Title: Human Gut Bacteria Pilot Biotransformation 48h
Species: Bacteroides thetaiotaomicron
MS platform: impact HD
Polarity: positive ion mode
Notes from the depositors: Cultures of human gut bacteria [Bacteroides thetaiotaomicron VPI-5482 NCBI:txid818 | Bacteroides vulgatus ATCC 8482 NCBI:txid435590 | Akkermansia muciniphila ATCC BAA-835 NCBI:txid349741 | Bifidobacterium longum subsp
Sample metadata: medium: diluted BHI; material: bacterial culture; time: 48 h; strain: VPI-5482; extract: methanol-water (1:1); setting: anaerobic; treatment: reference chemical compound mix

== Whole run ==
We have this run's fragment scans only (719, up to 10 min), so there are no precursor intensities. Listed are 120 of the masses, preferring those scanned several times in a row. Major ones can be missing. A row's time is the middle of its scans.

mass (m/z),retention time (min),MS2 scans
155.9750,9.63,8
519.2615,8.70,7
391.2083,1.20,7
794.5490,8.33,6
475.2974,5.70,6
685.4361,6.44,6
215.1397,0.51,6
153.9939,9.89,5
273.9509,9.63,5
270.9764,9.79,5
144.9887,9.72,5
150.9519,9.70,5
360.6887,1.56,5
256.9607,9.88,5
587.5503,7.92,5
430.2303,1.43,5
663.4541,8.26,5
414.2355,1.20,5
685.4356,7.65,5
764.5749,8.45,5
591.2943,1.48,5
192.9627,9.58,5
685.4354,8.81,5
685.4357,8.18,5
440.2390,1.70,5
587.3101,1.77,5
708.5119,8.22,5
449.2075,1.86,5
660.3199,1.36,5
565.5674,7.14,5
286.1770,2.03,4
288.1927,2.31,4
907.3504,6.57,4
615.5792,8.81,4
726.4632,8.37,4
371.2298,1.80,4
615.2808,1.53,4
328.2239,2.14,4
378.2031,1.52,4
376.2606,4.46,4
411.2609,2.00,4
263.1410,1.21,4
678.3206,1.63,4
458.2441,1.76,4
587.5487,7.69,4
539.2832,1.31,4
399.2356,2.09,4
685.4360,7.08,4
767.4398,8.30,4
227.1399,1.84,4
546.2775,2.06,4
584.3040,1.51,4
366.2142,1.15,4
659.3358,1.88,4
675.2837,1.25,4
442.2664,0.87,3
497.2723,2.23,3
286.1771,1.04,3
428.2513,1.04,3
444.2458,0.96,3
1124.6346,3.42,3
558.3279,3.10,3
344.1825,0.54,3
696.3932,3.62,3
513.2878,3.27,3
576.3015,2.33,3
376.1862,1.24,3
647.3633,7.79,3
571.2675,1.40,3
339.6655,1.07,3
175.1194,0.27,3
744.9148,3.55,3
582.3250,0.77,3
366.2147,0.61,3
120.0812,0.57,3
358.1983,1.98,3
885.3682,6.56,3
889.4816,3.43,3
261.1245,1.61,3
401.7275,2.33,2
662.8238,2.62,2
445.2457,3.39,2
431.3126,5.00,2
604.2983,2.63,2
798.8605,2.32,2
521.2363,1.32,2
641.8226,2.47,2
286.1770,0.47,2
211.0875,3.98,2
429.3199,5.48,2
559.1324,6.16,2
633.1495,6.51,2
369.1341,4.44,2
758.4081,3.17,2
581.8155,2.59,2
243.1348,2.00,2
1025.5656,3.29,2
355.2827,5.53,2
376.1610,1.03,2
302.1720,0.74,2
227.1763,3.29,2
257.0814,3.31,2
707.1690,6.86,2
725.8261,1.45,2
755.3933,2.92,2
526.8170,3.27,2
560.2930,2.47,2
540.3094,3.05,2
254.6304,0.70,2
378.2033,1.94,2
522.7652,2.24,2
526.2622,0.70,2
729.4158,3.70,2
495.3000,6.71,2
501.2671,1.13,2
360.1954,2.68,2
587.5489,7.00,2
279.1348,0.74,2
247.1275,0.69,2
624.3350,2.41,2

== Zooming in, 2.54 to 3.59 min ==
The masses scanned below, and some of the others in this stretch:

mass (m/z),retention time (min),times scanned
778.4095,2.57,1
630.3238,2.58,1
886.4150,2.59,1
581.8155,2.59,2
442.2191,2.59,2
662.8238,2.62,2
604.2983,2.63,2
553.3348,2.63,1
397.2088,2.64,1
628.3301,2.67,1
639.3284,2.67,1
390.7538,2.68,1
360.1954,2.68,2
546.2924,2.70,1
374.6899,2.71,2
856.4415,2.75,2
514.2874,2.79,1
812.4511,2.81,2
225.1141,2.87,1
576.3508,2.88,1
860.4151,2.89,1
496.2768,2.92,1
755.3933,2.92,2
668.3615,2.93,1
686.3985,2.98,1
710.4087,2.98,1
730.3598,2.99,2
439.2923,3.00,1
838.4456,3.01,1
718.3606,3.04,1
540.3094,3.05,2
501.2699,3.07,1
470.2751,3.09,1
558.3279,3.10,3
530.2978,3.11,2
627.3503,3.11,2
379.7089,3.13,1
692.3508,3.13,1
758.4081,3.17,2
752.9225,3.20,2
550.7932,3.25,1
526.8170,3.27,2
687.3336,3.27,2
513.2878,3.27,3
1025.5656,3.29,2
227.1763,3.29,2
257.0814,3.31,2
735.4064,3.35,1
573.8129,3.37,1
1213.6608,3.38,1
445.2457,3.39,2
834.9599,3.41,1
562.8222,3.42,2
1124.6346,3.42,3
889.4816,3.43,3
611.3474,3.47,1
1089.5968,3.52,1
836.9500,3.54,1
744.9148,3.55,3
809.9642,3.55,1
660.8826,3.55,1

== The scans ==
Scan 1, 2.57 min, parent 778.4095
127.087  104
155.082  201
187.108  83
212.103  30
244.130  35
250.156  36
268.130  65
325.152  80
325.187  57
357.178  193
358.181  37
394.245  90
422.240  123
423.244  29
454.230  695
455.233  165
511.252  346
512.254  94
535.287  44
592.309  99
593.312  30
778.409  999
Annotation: Ion C35H56N9O11+, likely [M+H]+ of C35H55N9O11; structure open. Estimated probability 0.71.
Chance of each structure for C35H55N9O11 [M+H]+:
CC(C)CC(NC(=O)C1CCCN1C(=O)CN)C(=O)NCC(=O)N1CCCC1C(=O)N1CC(O)CC1C(=O)NCC(=O)N1CCCC1C(=O)NC(C)C(=O)O (in silico) 0.11
something else 0.89
Peak assignments:
127.087 C6H11N2O+
155.082 C7H11N2O2+
187.108 C8H15N2O3+
212.103 C9H14N3O3+
244.130 C10H18N3O4+
250.156 C13H20N3O2+
268.130 C12H18N3O4+
325.187 C14H29O8+
394.245 C18H36NO8+
422.240 C19H36NO9+
535.287 C20H39N8O9+
592.309 C22H42N9O10+ (loss of C13H14O)
778.409 precursor

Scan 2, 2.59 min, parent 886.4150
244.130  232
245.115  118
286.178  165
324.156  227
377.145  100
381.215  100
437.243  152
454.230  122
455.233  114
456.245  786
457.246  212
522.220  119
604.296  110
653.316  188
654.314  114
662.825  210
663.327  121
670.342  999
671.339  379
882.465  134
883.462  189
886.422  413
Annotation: Tentative composition C37H60N9O16+. A better scan would help confirm this. Estimated probability 0.72.
Peak assignments:
244.130 C10H18N3O4+
286.178 C13H24N3O4+
377.145 C12H21N6O8+
886.422 precursor

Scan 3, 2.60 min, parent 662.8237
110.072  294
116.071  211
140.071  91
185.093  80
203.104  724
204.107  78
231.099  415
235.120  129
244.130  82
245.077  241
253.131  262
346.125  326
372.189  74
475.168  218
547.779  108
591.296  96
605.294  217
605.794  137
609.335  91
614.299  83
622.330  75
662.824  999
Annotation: Fragments with one fitting formula: 140.071 C7H10NO2+, 116.071 C5H10NO2+, 110.072 C5H8N3+. Possible markers: 110.072 (histidine immonium). No confident formula. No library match.

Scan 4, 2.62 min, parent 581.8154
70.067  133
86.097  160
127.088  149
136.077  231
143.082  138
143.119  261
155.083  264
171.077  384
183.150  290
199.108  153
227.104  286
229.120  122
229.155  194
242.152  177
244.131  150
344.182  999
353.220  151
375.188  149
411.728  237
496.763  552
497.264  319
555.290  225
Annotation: Fragments with one fitting formula: 171.077 C7H11N2O3+, 155.083 C7H11N2O2+, 143.119 C7H15N2O+, 143.082 C6H11N2O2+, 136.077 C8H10NO+, 127.088 C6H11N2O+, 86.097 C5H12N+. Possible markers: 136.077 (tyrosine immonium), 86.097 (leucine or isoleucine immonium). No confident formula. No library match.

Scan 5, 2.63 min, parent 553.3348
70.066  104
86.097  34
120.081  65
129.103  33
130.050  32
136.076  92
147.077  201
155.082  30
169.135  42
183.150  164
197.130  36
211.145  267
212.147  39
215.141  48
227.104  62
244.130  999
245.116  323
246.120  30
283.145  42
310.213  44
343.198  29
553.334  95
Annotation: Tentatively CC(C)CC(N)C(=O)N1CCCC1C(=O)NC(C(=O)N1CCCC1C(=O)NC(CCC(N)=O)C(=O)O)C(C)C or a related isomer (C26H44N6O7, [M+H]+). Estimated probability 0.57.
Peak assignments:
70.066 C4H8N+
120.081 C8H10N+
136.076 C8H10NO+
147.077 C5H11N2O3+
169.135 C9H17N2O+
183.150 C10H19N2O+
211.145 C11H19N2O2+
215.141 C10H19N2O3+
244.130 C10H18N3O4+
245.116 C11H13N6O+
283.145 C17H19N2O2+
553.334 precursor

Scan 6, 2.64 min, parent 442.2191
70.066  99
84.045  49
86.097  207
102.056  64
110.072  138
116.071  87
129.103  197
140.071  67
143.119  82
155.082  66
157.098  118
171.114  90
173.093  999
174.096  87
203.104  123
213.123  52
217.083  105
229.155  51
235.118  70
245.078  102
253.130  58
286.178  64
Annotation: Fragments with one fitting formula: 173.093 C7H13N2O3+, 171.114 C8H15N2O2+, 157.098 C7H13N2O2+, 155.082 C7H11N2O2+, 143.119 C7H15N2O+, 140.071 C7H10NO2+, 129.103 C6H13N2O+, 116.071 C5H10NO2+, 110.072 C5H8N3+, 102.056 C4H8NO2+, 86.097 C5H12N+. Possible markers: 86.097 (leucine or isoleucine immonium). Candidate ion formulas, none certain: C20H32N3O8+ 0.15. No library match.

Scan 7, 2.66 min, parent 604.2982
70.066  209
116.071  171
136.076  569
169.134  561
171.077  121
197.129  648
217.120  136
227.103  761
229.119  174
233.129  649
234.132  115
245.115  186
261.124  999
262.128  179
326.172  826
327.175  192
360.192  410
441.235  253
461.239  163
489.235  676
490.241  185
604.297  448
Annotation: [M+H]+ of C29H41N5O9; probably beta-casochemotide-1, CC(C)C(NC(=O)C1CCCN1C(=O)C(N)Cc1ccc(O)cc1)C(=O)NC(CCC(=O)O)C(=O)N1CCCC1C(=O)O or a near isomer. Estimated probability 0.73. Class: Polypeptides.
Peak assignments:
70.066 C4H8N+
116.071 C5H10NO2+
136.076 C8H10NO+
169.134 C9H17N2O+
171.077 C7H11N2O3+
197.129 C10H17N2O2+
217.120 C9H17N2O4+
227.103 C10H15N2O4+
229.119 C10H17N2O4+
233.129 C13H17N2O2+
245.115 C10H17N2O5+
261.124 C14H17N2O3+
326.172 C15H24N3O5+
360.192 C16H28N2O7+•
461.239 C20H35N3O9+•
489.235 C24H33N4O7+ (loss of C5H9NO2)
604.297 precursor

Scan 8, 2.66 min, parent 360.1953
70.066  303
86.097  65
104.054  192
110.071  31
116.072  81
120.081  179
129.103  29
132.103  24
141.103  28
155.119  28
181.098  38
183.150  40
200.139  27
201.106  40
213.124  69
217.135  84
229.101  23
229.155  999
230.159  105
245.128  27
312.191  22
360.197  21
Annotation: Ion C16H30N3O4S+, likely [M+H]+ of C16H29N3O4S; structure open. Estimated probability 0.87.
Chance of each structure for C16H29N3O4S [M+H]+:
Met-Pro-Leu, CSCCC(N)C(=O)N1CCCC1C(=O)NC(CC(C)C)C(=O)O 0.20
Met-Pro-Ile, CCC(C)C(NC(=O)C1CCCN1C(=O)C(N)CCSC)C(=O)O 0.17
something else 0.63
Peak assignments:
70.066 C4H8N+
86.097 C5H12N+
104.054 C4H10NS+
116.072 C5H10NO2+
120.081 C8H10N+
183.150 C10H19N2O+ (loss of C6H11NO3S)
213.124 C10H17N2O3+ (loss of C6H13NOS)
217.135 C13H17N2O+
229.155 C11H21N2O3+ (loss of C5H9NOS)
360.197 precursor

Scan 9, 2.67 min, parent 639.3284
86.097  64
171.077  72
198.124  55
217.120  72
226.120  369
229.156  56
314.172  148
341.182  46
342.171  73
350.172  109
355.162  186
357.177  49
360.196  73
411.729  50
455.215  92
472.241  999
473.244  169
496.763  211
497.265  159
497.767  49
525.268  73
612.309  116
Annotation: Fragments with one fitting formula: 171.077 C7H11N2O3+, 86.097 C5H12N+. No confident formula. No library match.

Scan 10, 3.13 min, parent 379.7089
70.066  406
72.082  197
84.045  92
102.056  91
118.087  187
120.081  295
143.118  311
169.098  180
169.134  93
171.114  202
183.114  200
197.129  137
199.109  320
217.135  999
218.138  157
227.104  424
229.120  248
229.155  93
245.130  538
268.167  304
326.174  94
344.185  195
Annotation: Fragments with one fitting formula: 171.114 C8H15N2O2+, 169.098 C8H13N2O2+, 143.118 C7H15N2O+, 120.081 C8H10N+, 118.087 C5H12NO2+, 102.056 C4H8NO2+, 84.045 C4H6NO+. Possible markers: 120.081 (phenylalanine immonium). No confident formula. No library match.

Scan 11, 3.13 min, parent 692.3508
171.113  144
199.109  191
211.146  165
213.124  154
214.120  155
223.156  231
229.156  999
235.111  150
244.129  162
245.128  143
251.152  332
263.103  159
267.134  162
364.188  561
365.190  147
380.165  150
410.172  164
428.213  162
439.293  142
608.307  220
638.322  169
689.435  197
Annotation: Mass differences fit 3 H2O to 638.322. Fragments with one fitting formula: 171.113 C8H15N2O2+. No confident formula. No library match.

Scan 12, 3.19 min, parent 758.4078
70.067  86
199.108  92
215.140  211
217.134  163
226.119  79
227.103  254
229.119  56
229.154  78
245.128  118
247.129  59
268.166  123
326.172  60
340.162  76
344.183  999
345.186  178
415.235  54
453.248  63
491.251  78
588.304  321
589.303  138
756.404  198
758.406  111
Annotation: Ion C37H56N7O10+, likely [M+H]+ of C37H55N7O10; structure open. A better scan would help confirm this. Estimated probability 0.77.
Chance of each structure for C37H55N7O10 [M+H]+:
CC(NC(=O)C(N)C(C)C)C(=O)N1CCCC1C(=O)NC(Cc1ccccc1)C(=O)N1CCCC1C(=O)NC(CCC(=O)O)C(=O)NC(C(=O)O)C(C)C (in silico) 0.16
something else 0.84
Peak assignments:
199.108 C9H15N2O3+
215.140 C10H19N2O3+
217.134 C13H17N2O+
227.103 C10H15N2O4+
229.119 C10H17N2O4+
245.128 C12H15N5O+•
326.172 C15H24N3O5+
340.162 C13H26NO9+
344.183 C15H26N3O6+
588.304 C24H42N7O10+ (loss of C13H14)

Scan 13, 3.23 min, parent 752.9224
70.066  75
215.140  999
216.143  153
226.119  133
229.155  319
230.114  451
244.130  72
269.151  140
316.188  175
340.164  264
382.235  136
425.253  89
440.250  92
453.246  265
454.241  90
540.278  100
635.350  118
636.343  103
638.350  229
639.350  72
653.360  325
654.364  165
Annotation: Fragments with one fitting formula: 70.066 C4H8N+. No confident formula. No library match.

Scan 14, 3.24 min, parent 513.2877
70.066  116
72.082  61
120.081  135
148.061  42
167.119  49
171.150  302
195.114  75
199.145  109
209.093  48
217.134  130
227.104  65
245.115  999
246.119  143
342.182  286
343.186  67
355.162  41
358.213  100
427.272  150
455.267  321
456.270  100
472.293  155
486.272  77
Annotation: Fragments with one fitting formula: 171.150 C9H19N2O+, 120.081 C8H10N+. No confident formula. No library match.

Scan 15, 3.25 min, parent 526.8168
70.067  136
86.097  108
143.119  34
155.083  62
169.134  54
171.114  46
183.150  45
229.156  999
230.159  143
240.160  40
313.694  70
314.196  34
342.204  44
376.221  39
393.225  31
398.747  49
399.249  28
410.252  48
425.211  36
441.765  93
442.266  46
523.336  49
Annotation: Fragments with one fitting formula: 169.134 C9H17N2O+, 155.083 C7H11N2O2+, 86.097 C5H12N+. No confident formula. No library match.

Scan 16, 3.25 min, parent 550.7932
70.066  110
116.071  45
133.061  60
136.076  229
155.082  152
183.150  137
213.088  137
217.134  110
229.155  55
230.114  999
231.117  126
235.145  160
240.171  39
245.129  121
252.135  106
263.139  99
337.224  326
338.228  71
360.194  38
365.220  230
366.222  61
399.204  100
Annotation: Fragments with one fitting formula: 155.082 C7H11N2O2+, 136.076 C8H10NO+. Possible markers: 136.076 (tyrosine immonium). No confident formula. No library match.

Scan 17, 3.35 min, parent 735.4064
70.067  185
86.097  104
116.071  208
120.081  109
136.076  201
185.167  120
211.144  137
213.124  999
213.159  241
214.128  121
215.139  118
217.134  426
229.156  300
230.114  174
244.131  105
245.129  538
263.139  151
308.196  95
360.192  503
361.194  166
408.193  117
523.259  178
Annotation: Tentatively CC(C)CC(N)C(=O)NC(C(=O)NC(Cc1ccc(O)cc1)C(=O)N1CCCC1C(=O)NC(Cc1ccccc1)C(=O)N1CCCC1C(=O)O)C(C)C or a related isomer (C39H54N6O8, [M+H]+). Estimated probability 0.52. Class: Polypeptides.
Chance of each structure for C39H54N6O8 [M+H]+:
CC(C)CC(N)C(=O)NC(C(=O)NC(Cc1ccc(O)cc1)C(=O)N1CCCC1C(=O)NC(Cc1ccccc1)C(=O)N1CCCC1C(=O)O)C(C)C 0.38
CCC(C)C(NC(=O)C(N)C(C)C)C(=O)NC(Cc1ccc(O)cc1)C(=O)N1CCCC1C(=O)NC(Cc1ccccc1)C(=O)N1CCCC1C(=O)O (in silico) 0.03
something else 0.59
Peak assignments:
86.097 C5H12N+
116.071 C5H10NO2+
120.081 C8H10N+
136.076 C8H10NO+
185.167 C10H21N2O+
211.144 C11H19N2O2+
213.124 C10H17N2O3+
215.139 C10H19N2O3+
217.134 C13H17N2O+
229.156 C11H21N2O3+
230.114 C9H16N3O4+
244.131 C10H18N3O4+
245.129 C14H17N2O2+
408.193 C23H26N3O4+
523.259 C28H35N4O6+

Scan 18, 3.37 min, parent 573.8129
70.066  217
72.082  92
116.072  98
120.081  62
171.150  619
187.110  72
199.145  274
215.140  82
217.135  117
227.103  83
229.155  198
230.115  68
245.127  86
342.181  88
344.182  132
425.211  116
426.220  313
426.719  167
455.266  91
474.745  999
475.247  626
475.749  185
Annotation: Fragments with one fitting formula: 171.150 C9H19N2O+, 116.072 C5H10NO2+. No confident formula. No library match.

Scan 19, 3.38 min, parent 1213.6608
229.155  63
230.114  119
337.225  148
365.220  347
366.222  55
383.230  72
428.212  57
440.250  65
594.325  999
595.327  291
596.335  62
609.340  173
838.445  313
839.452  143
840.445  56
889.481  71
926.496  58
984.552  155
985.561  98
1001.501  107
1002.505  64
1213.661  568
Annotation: Tentative composition C61H89N12O14+.

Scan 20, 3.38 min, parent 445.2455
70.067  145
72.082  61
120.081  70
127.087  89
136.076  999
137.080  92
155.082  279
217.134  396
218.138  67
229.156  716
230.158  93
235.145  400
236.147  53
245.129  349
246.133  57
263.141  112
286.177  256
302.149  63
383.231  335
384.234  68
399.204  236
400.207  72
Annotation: Mass differences fit C2H6O to 399.204. Fragments with one fitting formula: 155.082 C7H11N2O2+, 136.076 C8H10NO+, 120.081 C8H10N+. Possible markers: 136.076 (tyrosine immonium). Candidate ion formulas, none certain: C23H33N4O5+ 0.24. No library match.

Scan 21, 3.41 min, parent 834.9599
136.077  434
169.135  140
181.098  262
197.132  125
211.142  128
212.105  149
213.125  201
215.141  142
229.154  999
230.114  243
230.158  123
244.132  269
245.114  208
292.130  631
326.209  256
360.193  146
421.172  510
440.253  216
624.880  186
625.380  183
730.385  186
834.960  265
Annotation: Fragments with one fitting formula: 169.135 C9H17N2O+, 136.077 C8H10NO+. Possible markers: 136.077 (tyrosine immonium). No confident formula. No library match.

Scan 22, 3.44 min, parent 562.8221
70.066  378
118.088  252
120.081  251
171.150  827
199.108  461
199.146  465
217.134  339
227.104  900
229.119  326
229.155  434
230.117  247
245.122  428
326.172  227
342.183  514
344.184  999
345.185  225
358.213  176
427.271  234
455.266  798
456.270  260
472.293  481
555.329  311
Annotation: Fragments with one fitting formula: 171.150 C9H19N2O+, 120.081 C8H10N+. Possible markers: 120.081 (phenylalanine immonium). No confident formula. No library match.

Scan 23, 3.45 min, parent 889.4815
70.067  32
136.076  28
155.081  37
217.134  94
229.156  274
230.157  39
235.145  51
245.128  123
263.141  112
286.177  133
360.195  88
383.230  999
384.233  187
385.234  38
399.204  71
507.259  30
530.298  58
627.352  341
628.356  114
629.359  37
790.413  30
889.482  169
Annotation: Tentatively CCC(C)C(NC(=O)C1CCCN1C(=O)CNC(=O)C1CCCN1C(=O)C(Cc1ccccc1)NC(=O)C1CCCN1C(=O)C(Cc1ccc(O)cc1)NC(=O)C(N)C(C)C)C(=O)O or a related isomer (C46H64N8O10, [M+H]+). Estimated probability 0.51. Class: Carboxylic acids and derivatives.
Chance of each structure for C46H64N8O10 [M+H]+:
CCC(C)C(NC(=O)C1CCCN1C(=O)CNC(=O)C1CCCN1C(=O)C(Cc1ccccc1)NC(=O)C1CCCN1C(=O)C(Cc1ccc(O)cc1)NC(=O)C(N)C(C)C)C(=O)O 0.38
something else 0.62
Peak assignments:
217.134 C13H17N2O+
229.156 C11H21N2O3+
235.145 C13H19N2O2+
245.128 C12H15N5O+•
263.141 C14H19N2O3+
286.177 C13H24N3O4+
889.482 precursor

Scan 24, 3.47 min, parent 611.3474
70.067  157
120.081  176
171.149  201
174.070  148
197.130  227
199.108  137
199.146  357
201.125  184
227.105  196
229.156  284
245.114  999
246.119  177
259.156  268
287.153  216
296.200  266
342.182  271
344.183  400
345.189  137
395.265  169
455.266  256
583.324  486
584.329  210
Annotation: Fragments with one fitting formula: 120.081 C8H10N+. Possible markers: 120.081 (phenylalanine immonium). No confident formula. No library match.

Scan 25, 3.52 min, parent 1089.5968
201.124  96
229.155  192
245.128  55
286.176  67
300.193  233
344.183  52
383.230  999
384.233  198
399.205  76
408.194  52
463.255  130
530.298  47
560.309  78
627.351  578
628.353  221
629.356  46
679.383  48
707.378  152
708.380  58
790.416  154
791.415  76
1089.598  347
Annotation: Tentatively CCC(C)C(NC(=O)C1CCCN1C(=O)CNC(=O)C1CCCN1C(=O)C(Cc1ccccc1)NC(=O)C1CCCN1C(=O)C(Cc1ccc(O)cc1)NC(=O)C(NC(=O)C(CC(C)C)NC(=O)C(N)CO)C(C)C)C(=O)O or a related isomer (C55H80N10O13, [M+H]+). Estimated probability 0.50. Class: Polypeptides.
Peak assignments:
201.124 C9H17N2O3+
229.155 C11H21N2O3+
286.176 C9H20N9O2+
300.193 C14H26N3O4+
344.183 C15H26N3O6+
1089.598 precursor

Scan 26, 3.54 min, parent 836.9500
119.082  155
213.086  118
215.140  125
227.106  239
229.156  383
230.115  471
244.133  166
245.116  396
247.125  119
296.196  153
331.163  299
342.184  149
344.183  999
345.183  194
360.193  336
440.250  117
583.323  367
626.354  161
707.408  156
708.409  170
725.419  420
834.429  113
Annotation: Fragments with one fitting formula: 119.082 C4H11N2O2+. No confident formula. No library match.

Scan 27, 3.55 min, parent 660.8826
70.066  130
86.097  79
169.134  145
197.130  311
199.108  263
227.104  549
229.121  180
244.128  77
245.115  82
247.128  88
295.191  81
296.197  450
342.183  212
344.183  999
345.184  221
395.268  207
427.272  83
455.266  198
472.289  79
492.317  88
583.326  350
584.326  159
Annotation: Fragments with one fitting formula: 86.097 C5H12N+. No confident formula. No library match.

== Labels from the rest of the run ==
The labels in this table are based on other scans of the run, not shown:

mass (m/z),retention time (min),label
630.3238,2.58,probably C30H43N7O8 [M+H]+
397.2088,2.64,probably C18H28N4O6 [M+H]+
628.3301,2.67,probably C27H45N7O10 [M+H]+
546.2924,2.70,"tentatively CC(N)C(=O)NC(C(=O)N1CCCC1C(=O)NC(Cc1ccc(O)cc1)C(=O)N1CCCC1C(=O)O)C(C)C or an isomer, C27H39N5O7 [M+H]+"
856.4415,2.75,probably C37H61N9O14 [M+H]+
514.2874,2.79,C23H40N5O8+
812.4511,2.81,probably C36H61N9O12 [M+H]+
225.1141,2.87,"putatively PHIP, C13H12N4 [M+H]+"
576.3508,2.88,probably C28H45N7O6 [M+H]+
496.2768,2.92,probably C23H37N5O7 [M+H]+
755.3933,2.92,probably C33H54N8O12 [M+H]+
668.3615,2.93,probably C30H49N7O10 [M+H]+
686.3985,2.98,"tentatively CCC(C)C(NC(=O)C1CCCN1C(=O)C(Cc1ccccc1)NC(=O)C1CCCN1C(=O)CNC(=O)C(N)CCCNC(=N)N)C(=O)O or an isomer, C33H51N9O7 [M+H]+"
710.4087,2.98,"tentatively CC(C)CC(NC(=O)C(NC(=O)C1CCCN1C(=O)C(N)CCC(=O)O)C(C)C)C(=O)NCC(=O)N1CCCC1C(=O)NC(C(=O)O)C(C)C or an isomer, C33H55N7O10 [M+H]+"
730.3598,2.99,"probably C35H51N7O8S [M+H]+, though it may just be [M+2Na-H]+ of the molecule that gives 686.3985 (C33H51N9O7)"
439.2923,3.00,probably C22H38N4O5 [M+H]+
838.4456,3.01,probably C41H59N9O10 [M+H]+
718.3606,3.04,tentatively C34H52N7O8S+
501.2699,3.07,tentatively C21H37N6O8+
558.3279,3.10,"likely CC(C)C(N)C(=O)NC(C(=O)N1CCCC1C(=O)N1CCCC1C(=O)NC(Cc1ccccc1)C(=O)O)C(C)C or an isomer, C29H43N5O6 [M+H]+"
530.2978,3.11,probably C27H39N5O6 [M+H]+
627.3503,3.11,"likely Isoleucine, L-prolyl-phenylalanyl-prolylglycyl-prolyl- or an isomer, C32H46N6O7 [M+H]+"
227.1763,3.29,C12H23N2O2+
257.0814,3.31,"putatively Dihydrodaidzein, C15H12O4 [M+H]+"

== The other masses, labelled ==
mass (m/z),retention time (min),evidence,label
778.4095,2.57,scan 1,probably C35H55N9O11 [M+H]+
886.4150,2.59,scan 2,tentatively C37H60N9O16+
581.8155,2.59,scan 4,unlabelled
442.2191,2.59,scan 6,unlabelled
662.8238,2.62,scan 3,unlabelled
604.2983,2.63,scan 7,"likely beta-casochemotide-1 or an isomer, C29H41N5O9 [M+H]+"
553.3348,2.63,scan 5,"tentatively CC(C)CC(N)C(=O)N1CCCC1C(=O)NC(C(=O)N1CCCC1C(=O)NC(CCC(N)=O)C(=O)O)C(C)C or an isomer, C26H44N6O7 [M+H]+"
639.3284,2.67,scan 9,unlabelled
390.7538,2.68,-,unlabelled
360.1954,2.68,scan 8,probably C16H29N3O4S [M+H]+
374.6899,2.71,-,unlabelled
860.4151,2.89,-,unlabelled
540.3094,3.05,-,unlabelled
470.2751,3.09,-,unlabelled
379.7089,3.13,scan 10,unlabelled
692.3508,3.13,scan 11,unlabelled
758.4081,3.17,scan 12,probably C37H55N7O10 [M+H]+
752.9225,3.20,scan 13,unlabelled
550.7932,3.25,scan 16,unlabelled
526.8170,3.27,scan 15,unlabelled
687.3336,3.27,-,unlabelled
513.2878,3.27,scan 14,unlabelled
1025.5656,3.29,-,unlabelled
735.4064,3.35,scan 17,"tentatively CC(C)CC(N)C(=O)NC(C(=O)NC(Cc1ccc(O)cc1)C(=O)N1CCCC1C(=O)NC(Cc1ccccc1)C(=O)N1CCCC1C(=O)O)C(C)C or an isomer, C39H54N6O8 [M+H]+"
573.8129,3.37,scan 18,unlabelled
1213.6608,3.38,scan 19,tentatively C61H89N12O14+
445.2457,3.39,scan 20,unlabelled
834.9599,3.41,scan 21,unlabelled
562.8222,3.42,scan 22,unlabelled
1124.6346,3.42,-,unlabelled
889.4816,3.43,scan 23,"tentatively CCC(C)C(NC(=O)C1CCCN1C(=O)CNC(=O)C1CCCN1C(=O)C(Cc1ccccc1)NC(=O)C1CCCN1C(=O)C(Cc1ccc(O)cc1)NC(=O)C(N)C(C)C)C(=O)O or an isomer, C46H64N8O10 [M+H]+"
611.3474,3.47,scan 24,unlabelled
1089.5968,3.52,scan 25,"tentatively CCC(C)C(NC(=O)C1CCCN1C(=O)CNC(=O)C1CCCN1C(=O)C(Cc1ccccc1)NC(=O)C1CCCN1C(=O)C(Cc1ccc(O)cc1)NC(=O)C(NC(=O)C(CC(C)C)NC(=O)C(N)CO)C(C)C)C(=O)O or an isomer, C55H80N10O13 [M+H]+"
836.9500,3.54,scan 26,unlabelled
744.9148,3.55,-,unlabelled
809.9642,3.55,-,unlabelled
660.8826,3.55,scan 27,unlabelled